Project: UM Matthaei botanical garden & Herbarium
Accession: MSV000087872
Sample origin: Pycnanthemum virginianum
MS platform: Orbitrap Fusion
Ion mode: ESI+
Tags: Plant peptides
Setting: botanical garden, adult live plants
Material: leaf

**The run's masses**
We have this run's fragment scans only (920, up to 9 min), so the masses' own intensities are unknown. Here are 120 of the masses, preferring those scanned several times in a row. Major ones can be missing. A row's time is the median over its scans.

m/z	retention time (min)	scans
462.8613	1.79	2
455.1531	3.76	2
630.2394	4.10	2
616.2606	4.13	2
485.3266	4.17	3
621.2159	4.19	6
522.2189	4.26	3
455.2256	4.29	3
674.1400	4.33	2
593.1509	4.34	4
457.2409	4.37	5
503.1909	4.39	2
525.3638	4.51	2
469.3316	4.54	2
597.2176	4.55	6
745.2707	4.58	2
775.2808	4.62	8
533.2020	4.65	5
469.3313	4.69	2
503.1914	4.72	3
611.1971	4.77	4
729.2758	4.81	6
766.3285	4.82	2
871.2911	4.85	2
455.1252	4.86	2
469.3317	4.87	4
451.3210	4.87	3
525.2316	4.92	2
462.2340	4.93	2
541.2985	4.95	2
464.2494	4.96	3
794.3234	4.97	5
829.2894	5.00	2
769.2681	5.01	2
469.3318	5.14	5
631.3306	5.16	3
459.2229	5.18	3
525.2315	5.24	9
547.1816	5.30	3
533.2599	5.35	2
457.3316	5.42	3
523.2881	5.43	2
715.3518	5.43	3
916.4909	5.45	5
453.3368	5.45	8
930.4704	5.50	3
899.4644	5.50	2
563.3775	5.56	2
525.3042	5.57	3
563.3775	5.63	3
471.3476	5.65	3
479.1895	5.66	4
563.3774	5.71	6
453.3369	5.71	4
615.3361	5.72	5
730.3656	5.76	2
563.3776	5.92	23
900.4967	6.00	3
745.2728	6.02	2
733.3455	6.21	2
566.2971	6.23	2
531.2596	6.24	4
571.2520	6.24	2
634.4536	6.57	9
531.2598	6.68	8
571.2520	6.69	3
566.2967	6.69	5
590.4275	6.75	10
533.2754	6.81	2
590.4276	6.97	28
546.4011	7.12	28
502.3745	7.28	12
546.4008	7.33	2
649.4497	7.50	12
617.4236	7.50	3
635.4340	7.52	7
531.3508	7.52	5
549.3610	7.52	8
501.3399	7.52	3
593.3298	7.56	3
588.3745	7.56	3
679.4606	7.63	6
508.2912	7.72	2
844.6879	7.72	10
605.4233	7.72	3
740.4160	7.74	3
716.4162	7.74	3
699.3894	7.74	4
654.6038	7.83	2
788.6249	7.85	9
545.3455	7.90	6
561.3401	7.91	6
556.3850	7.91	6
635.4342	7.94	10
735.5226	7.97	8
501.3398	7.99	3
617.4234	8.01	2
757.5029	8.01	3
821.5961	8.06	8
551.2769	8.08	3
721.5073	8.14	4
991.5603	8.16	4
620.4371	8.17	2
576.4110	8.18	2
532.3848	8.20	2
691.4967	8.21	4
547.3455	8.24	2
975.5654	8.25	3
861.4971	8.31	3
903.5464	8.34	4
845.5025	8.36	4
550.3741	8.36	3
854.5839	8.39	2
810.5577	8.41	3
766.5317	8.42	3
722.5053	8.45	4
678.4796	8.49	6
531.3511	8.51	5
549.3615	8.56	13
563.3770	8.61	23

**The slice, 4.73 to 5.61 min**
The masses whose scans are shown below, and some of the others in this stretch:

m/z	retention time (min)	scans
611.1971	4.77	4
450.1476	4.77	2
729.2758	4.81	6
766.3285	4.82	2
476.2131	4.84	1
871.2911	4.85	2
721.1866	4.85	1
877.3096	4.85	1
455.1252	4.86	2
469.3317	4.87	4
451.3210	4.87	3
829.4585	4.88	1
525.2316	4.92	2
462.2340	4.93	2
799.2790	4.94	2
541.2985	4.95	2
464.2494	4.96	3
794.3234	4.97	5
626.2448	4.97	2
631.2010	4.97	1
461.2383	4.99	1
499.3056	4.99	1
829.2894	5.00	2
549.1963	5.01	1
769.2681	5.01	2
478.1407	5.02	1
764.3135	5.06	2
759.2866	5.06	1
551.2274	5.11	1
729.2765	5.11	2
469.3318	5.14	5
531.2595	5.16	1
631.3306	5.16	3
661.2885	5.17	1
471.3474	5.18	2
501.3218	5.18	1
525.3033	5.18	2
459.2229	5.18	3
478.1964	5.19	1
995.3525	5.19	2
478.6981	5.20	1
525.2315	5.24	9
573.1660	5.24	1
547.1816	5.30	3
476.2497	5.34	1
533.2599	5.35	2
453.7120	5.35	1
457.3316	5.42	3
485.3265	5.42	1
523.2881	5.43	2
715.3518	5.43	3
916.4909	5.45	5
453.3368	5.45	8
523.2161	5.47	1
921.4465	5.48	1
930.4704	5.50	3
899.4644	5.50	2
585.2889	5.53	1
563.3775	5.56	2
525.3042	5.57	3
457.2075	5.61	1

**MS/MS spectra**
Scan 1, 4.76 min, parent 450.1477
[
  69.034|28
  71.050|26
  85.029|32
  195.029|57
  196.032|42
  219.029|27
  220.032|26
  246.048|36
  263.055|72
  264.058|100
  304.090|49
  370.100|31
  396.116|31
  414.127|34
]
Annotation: Reads as metal adduct ion.

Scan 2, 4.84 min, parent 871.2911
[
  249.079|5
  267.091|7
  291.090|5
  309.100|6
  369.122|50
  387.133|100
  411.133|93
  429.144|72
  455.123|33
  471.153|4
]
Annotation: Tentative composition C39H51O22+. This scan alone may not settle the call. Much of the strong signal is not assigned to this ion.

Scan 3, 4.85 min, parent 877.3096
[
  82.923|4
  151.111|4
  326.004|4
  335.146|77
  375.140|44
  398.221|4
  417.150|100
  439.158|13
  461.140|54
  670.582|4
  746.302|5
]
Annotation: Tentative composition C42H53O20+. Another ion of the same compound would help confirm this.
Peak formulas, by exact mass:
m/z 151.111 C10H15O+
m/z 375.140 C27H19O2+
m/z 417.150 C29H21O3+
m/z 461.140 C30H21O5+

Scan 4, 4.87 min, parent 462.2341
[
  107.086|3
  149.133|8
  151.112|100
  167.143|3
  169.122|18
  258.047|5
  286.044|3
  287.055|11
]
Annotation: Tentative composition C21H36NO10+.
Peak formulas, by exact mass:
m/z 149.133 C11H17+
m/z 151.112 C10H15O+
m/z 169.122 C10H17O2+
m/z 258.047 C6H12NO10+

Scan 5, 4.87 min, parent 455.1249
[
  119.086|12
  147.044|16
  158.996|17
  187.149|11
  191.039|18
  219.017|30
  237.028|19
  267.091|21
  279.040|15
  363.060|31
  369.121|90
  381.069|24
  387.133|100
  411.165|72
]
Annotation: Fragments with one fitting formula: 119.086 C9H11+. Formula: undetermined. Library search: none.

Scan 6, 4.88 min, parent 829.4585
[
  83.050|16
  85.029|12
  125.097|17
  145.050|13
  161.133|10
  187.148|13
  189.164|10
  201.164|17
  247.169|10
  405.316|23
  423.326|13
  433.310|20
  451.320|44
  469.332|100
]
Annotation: [M+H]+ of C42H68O16; a weak lead is CC1(C)CCC2(C(=O)OC3OC(CO)C(O)C(O)C3O)CCC3(C)C(=CCC4C5(C)CC(O)C(OC6OC(CO)C(O)C(O)C6O)C(C)(CO)C5CCC43C)C2C1O or something close to it.
Peak formulas, by exact mass:
m/z 83.050 C5H7O+
m/z 85.029 C4H5O2+
m/z 125.097 C8H13O+
m/z 145.050 C6H9O4+
m/z 161.133 C12H17+
m/z 187.148 C14H19+
m/z 189.164 C14H21+
m/z 201.164 C15H21+
m/z 247.169 C16H23O2+
m/z 405.316 C29H41O+
m/z 423.326 C29H43O2+
m/z 433.310 C30H41O2+
m/z 451.320 C30H43O3+
m/z 469.332 C30H45O4+

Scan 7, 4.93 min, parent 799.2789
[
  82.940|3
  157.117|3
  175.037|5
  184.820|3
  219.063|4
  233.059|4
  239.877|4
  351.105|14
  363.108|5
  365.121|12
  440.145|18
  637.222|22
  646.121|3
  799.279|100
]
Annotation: Likely formula C38H48O17 ([M+Na]+, ion C38H48NaO17+). Class: Lignan glycosides.
Peak formulas, by exact mass:
m/z 175.037 C8H8NaO3+
m/z 219.063 C10H12NaO4+
m/z 233.059 C16H9O2+
m/z 351.105 C15H20NaO8+
m/z 365.121 C16H22NaO8+
m/z 799.279 C38H48NaO17+ (precursor)
Chance of each structure for C38H48O17 [M+Na]+:
COc1cc(C(O)C(CO)Oc2c(OC)cc(C3OCC4C(c5cc(OC)c(O)c(OC)c5)OCC34)cc2OC)ccc1OC1OC(CO)C(O)C(O)C1O (in silico): 0.13
COc1cc(C(O)C(CO)Oc2c(OC)cc(C3OC(c4cc(OC)c(O)c(OC)c4)C4COCC34)cc2OC)ccc1OC1OC(CO)C(O)C(O)C1O: 0.05
not listed: 0.82

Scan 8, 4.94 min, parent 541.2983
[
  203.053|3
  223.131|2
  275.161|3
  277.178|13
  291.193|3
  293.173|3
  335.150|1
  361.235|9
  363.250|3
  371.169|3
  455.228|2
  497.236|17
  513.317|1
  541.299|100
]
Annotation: Likely formula C26H46O10 ([M+Na]+, ion C26H46NaO10+). This scan alone may not settle the call.
Peak formulas, by exact mass:
m/z 203.053 C6H12NaO6+
m/z 223.131 C11H20NaO3+
m/z 275.161 C15H24NaO3+
m/z 277.178 C15H26NaO3+
m/z 291.193 C16H28NaO3+
m/z 293.173 C15H26NaO4+
m/z 361.235 C20H34NaO4+ (loss of C6H12O6)
m/z 363.250 C20H36NaO4+ (loss of C6H10O6)
m/z 371.169 C16H28NaO8+ (loss of C10H18O2)
m/z 497.236 C23H38NaO10+ (loss of C3H8)
m/z 541.299 C26H46NaO10+ (precursor)

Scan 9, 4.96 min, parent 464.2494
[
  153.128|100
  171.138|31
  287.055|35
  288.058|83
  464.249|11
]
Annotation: Likely formula C21H34O10 ([M+NH4]+, ion C21H38NO10+). Class: Prenol lipids. This scan alone may not settle the call.
Peak formulas, by exact mass:
m/z 153.128 C10H17O+
m/z 171.138 C10H19O2+
m/z 464.249 C21H38NO10+ (precursor)

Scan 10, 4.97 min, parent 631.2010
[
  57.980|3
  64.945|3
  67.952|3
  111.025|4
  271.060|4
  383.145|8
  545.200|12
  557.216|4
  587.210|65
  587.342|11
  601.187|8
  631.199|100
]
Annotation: Tentative composition C29H36NaO14+. This scan alone may not settle the call.
Peak formulas, by exact mass:
m/z 271.060 C15H11O5+
m/z 545.200 C26H34NaO11+ (loss of C3H2O3)
m/z 587.210 C28H36NaO12+ (loss of CO2)
m/z 631.199 C29H36NaO14+ (precursor)

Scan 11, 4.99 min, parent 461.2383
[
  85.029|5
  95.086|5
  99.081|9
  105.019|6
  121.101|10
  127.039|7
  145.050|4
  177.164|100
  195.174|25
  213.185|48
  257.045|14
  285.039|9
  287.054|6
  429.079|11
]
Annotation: Likely formula C22H36O10 ([M+H]+, ion C22H37O10+).
Peak formulas, by exact mass:
m/z 85.029 C4H5O2+
m/z 95.086 C7H11+
m/z 99.081 C6H11O+
m/z 105.019 C3H5O4+
m/z 121.101 C9H13+
m/z 127.039 C6H7O3+
m/z 177.164 C13H21+
m/z 195.174 C13H23O+
m/z 213.185 C13H25O2+

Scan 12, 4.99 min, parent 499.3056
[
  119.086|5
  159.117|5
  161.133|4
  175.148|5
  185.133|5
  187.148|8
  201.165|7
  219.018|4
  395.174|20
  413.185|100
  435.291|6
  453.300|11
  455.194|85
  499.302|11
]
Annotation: Tentative composition C30H43O6+. Much of the strong signal is not assigned to this ion.

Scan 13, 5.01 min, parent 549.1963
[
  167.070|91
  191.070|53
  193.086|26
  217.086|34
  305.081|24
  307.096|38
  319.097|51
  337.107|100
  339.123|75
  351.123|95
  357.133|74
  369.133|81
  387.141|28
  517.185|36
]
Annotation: [M+H]+ of C27H32O12; a weak lead is COc1cc(C2Oc3c(OC)cc(C=CC=O)cc3C2COC2OC(CO)C(O)C(O)C2O)cc(OC)c1O or something close to it. Class: 2-arylbenzofuran flavonoids.
Peak formulas, by exact mass:
m/z 167.070 C9H11O3+
m/z 191.070 C11H11O3+
m/z 193.086 C11H13O3+
m/z 217.086 C13H13O3+
m/z 307.096 C19H15O4+
m/z 337.107 C20H17O5+
m/z 339.123 C20H19O5+
m/z 351.123 C21H19O5+ (loss of C6H14O7)
m/z 357.133 C20H21O6+ (loss of C7H12O6)
m/z 369.133 C21H21O6+ (loss of C6H12O6)
Chance of each structure for C27H32O12 [M+H]+:
COc1cc(C2Oc3c(OC)cc(C=CC=O)cc3C2COC2OC(CO)C(O)C(O)C2O)cc(OC)c1O: 0.27
not listed: 0.73

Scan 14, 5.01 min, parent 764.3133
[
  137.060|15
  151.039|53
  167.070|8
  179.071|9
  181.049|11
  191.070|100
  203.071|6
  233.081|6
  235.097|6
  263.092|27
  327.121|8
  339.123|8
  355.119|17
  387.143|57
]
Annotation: [M+NH4]+ of C37H46O16; a weak lead is COc1cc(C2OC(c3cc(OC)c(OC(CO)C(O)c4ccc(OC5OC(CO)C(O)C(O)C5O)c(OC)c4)c(OC)c3)C3COCC23)ccc1O or something close to it. Class: Lignan glycosides.
Peak formulas, by exact mass:
m/z 137.060 C8H9O2+
m/z 151.039 C8H7O3+
m/z 167.070 C9H11O3+
m/z 179.071 C10H11O3+
m/z 181.049 C9H9O4+
m/z 191.070 C11H11O3+
m/z 203.071 C12H11O3+
m/z 233.081 C13H13O4+
m/z 235.097 C13H15O4+
m/z 263.092 C14H15O5+
m/z 339.123 C20H19O5+
m/z 355.119 C20H19O6+
m/z 387.143 C21H23O7+

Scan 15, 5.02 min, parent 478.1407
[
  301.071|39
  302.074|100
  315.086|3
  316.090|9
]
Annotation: Tentative composition C23H25O11+. The selected precursor is its M+1 isotope peak.

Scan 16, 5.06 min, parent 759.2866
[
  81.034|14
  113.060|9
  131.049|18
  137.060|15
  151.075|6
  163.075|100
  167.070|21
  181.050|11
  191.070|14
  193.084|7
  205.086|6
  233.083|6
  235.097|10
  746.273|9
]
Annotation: Fragments with one fitting formula: 113.060 C6H9O2+, 81.034 C5H5O+. Formula candidates: C42H44N2NaO10+, score 0.27. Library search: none.

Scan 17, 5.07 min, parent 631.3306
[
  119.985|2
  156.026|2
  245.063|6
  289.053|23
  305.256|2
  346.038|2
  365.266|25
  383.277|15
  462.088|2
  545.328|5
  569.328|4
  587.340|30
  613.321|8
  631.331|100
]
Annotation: Likely formula C29H52O13 ([M+Na]+, ion C29H52NaO13+).
Peak formulas, by exact mass:
m/z 245.063 C8H14NaO7+
m/z 289.053 C9H14NaO9+
m/z 365.266 C20H38NaO4+
m/z 383.277 C20H40NaO5+
m/z 545.328 C26H50NaO10+ (loss of C3H2O3)
m/z 587.340 C28H52NaO11+ (loss of CO2)
m/z 613.321 C29H50NaO12+ (loss of H2O)
m/z 631.331 C29H52NaO13+ (precursor)

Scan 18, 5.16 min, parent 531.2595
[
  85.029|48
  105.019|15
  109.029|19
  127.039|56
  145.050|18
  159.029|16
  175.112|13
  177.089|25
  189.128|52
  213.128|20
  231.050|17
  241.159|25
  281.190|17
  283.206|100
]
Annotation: Formula candidates: C29H39O9+, score 0.81. If C29H39O9+: fragment formulas: 283.206 C20H27O+, 281.190 C20H25O+, 241.159 C17H21O+, 231.050 C9H11O7+, 213.128 C15H17O+, 189.128 C13H17O+, 175.112 C12H15O+, 159.029 C6H7O5+, 145.050 C6H9O4+, 127.039 C6H7O3+, 109.029 C6H5O2+, 105.019 C3H5O4+, 85.029 C4H5O2+. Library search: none.

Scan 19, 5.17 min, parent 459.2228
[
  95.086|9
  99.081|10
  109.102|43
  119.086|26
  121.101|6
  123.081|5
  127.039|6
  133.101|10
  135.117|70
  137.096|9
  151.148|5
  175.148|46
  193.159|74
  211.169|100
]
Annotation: [M+H]+ of C22H34O10; a weak lead is CC1=CC(=O)CC(C)(C)C1CCC(C)OC1OC(COC(=O)CC(=O)O)C(O)C(O)C1O or something close to it. Class: Fatty Acyls.
Peak formulas, by exact mass:
m/z 95.086 C7H11+
m/z 99.081 C6H11O+
m/z 109.102 C8H13+
m/z 119.086 C9H11+
m/z 121.101 C9H13+
m/z 123.081 C8H11O+
m/z 127.039 C6H7O3+
m/z 133.101 C10H13+
m/z 135.117 C10H15+
m/z 137.096 C9H13O+
m/z 151.148 C11H19+
m/z 175.148 C13H19+
m/z 193.159 C13H21O+
m/z 211.169 C13H23O2+

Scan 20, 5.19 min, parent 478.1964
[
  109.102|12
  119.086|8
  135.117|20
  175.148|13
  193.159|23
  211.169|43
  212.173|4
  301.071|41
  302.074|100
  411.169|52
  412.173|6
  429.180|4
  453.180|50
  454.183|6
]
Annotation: Fragments with one fitting formula: 135.117 C10H15+, 119.086 C9H11+, 109.102 C8H13+. Formula: undetermined. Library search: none.

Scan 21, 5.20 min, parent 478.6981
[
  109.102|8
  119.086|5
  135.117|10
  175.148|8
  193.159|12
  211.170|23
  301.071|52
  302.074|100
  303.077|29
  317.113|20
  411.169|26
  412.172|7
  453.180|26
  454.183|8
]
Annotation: Fragments with one fitting formula: 135.117 C10H15+, 119.086 C9H11+, 109.102 C8H13+. Formula: undetermined. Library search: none.

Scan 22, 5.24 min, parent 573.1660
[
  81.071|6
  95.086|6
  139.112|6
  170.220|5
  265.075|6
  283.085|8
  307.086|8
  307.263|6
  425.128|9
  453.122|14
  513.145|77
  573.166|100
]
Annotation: Precursor loses C2H4O2 to 513.145. Fragments with one fitting formula: 139.112 C9H15O+, 95.086 C7H11+, 81.071 C6H9+. Formula candidates: C34H25N2O7+, score 0.11; C25H33O13S+, score 0.10. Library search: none.

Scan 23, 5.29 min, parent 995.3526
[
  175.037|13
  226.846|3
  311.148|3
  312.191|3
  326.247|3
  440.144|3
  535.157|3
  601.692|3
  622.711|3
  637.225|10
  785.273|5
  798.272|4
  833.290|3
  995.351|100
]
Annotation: Tentative composition C48H60NaO21+.
Peak formulas, by exact mass:
m/z 175.037 C8H8NaO3+
m/z 311.148 C14H24NaO6+
m/z 637.225 C32H38NaO12+
m/z 995.351 C48H60NaO21+ (precursor)

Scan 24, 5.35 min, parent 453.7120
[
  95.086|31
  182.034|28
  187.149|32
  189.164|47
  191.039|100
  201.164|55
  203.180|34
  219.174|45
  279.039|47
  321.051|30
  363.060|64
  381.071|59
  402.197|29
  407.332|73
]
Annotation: Fragments with one fitting formula: 95.086 C7H11+. Formula: undetermined. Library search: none.

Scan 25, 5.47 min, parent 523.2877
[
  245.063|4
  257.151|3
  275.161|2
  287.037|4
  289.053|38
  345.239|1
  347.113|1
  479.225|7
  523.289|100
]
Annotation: Tentative composition C26H44NaO9+.
Peak formulas, by exact mass:
m/z 245.063 C8H14NaO7+
m/z 257.151 C15H22NaO2+
m/z 287.037 C9H12NaO9+
m/z 289.053 C9H14NaO9+
m/z 479.225 C23H36NaO9+ (loss of C3H8)
m/z 523.289 C26H44NaO9+ (precursor)

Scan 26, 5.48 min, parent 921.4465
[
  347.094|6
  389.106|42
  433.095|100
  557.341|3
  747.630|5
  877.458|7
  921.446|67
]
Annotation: Tentative composition C45H70NaO18+.
Peak formulas, by exact mass:
m/z 347.094 C12H20NaO10+
m/z 389.106 C14H22NaO11+
m/z 433.095 C15H22NaO13+
m/z 877.458 C44H70NaO16+ (loss of CO2)
m/z 921.446 C45H70NaO18+ (precursor)

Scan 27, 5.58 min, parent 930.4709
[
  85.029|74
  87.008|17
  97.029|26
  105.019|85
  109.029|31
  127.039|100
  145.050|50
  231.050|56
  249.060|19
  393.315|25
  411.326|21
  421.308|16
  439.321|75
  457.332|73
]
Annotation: Likely formula C45H68O19 ([M+NH4]+, ion C45H72NO19+).
Peak formulas, by exact mass:
m/z 85.029 C4H5O2+
m/z 87.008 C3H3O3+
m/z 97.029 C5H5O2+
m/z 105.019 C3H5O4+
m/z 109.029 C6H5O2+
m/z 127.039 C6H7O3+
m/z 145.050 C6H9O4+
m/z 231.050 C9H11O7+
m/z 249.060 C9H13O8+
m/z 393.315 C28H41O+
m/z 411.326 C28H43O2+
m/z 439.321 C29H43O3+
m/z 457.332 C29H45O4+

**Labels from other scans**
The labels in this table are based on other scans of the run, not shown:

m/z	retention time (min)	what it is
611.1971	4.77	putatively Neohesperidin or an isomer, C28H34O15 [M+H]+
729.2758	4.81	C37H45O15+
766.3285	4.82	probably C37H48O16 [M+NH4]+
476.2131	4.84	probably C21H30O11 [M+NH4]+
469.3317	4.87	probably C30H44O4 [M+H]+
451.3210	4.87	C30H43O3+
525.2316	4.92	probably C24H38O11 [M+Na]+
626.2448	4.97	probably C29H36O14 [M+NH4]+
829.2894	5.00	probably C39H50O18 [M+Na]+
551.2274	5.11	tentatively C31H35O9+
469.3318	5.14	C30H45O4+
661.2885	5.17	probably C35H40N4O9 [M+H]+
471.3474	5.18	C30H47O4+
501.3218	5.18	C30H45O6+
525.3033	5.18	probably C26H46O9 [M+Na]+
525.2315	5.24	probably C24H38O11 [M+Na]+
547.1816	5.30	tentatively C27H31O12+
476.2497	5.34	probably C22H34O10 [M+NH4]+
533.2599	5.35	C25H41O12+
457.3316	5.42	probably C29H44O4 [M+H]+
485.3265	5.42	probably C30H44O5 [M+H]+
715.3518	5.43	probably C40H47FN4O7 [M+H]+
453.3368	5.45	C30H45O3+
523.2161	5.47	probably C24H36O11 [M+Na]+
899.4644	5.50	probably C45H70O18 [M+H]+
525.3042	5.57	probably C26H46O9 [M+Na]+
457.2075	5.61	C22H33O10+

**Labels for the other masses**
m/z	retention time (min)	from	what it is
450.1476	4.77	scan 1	probably a metal adduct ion
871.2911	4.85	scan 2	tentatively C39H51O22+ (the spectrum may be mixed)
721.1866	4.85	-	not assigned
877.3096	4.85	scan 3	tentatively C42H53O20+
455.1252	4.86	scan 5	not assigned
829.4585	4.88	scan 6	tentatively CC1(C)CCC2(C(=O)OC3OC(CO)C(O)C(O)C3O)CCC3(C)C(=CCC4C5(C)CC(O)C(OC6OC(CO)C(O)C(O)C6O)C(C)(CO)C5CCC43C)C2C1O or an isomer, C42H68O16 [M+H]+
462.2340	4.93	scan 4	tentatively C21H36NO10+
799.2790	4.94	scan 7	probably C38H48O17 [M+Na]+
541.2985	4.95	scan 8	probably C26H46O10 [M+Na]+
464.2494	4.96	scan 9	probably C21H34O10 [M+NH4]+
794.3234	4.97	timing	probably [M+NH4]+ of the molecule that gives 799.2790 (C38H48O17)
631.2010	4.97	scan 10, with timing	probably [M+Na]+ of the molecule that gives 626.2448 (C29H36O14)
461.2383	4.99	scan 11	probably C22H36O10 [M+H]+
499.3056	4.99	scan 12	tentatively C30H43O6+ (the spectrum may be mixed)
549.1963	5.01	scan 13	tentatively COc1cc(C2Oc3c(OC)cc(C=CC=O)cc3C2COC2OC(CO)C(O)C(O)C2O)cc(OC)c1O or an isomer, C27H32O12 [M+H]+
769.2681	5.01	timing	probably [M+Na]+ of the molecule that gives 764.3135 (C37H46O16)
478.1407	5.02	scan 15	perhaps an isotope peak of C23H25O11+
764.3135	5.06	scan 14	tentatively COc1cc(C2OC(c3cc(OC)c(OC(CO)C(O)c4ccc(OC5OC(CO)C(O)C(O)C5O)c(OC)c4)c(OC)c3)C3COCC23)ccc1O or an isomer, C37H46O16 [M+NH4]+
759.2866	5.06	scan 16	not assigned
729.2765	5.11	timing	probably [M+H-H2O]+ of the molecule that gives 764.3135 (C37H46O16)
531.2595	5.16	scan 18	not assigned
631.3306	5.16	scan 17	probably C29H52O13 [M+Na]+
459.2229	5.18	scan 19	tentatively CC1=CC(=O)CC(C)(C)C1CCC(C)OC1OC(COC(=O)CC(=O)O)C(O)C(O)C1O or an isomer, C22H34O10 [M+H]+
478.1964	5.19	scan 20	not assigned
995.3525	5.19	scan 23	tentatively C48H60NaO21+
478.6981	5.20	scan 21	not assigned
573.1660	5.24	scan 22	not assigned
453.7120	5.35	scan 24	not assigned
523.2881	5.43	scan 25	tentatively C26H44NaO9+
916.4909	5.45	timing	probably [M+NH4]+ of the molecule that gives 899.4644 (C45H70O18)
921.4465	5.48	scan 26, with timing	probably [M+Na]+ of the molecule that gives 899.4644 (C45H70O18)
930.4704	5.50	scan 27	probably C45H68O19 [M+NH4]+
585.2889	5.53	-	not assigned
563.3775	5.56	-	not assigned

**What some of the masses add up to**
- At 4.94 min, 2 masses probably come from one molecule, C38H48O17: 799.2790 [M+Na]+ and 794.3234 [M+NH4]+.
- At 4.97 min, 2 masses probably come from one molecule, C29H36O14: 626.2448 [M+NH4]+ and 631.2010 [M+Na]+.
- At 5.06 min, 3 masses probably come from one molecule, tentatively COc1cc(C2OC(c3cc(OC)c(OC(CO)C(O)c4ccc(OC5OC(CO)C(O)C(O)C5O)c(OC)c4)c(OC)c3)C3COCC23)ccc1O or an isomer (C37H46O16): 764.3135 [M+NH4]+, 769.2681 [M+Na]+ and 729.2765 [M+H-H2O]+.
- At 5.50 min, 3 masses probably come from one molecule, C45H70O18: 899.4644 [M+H]+, 921.4465 [M+Na]+ and 916.4909 [M+NH4]+.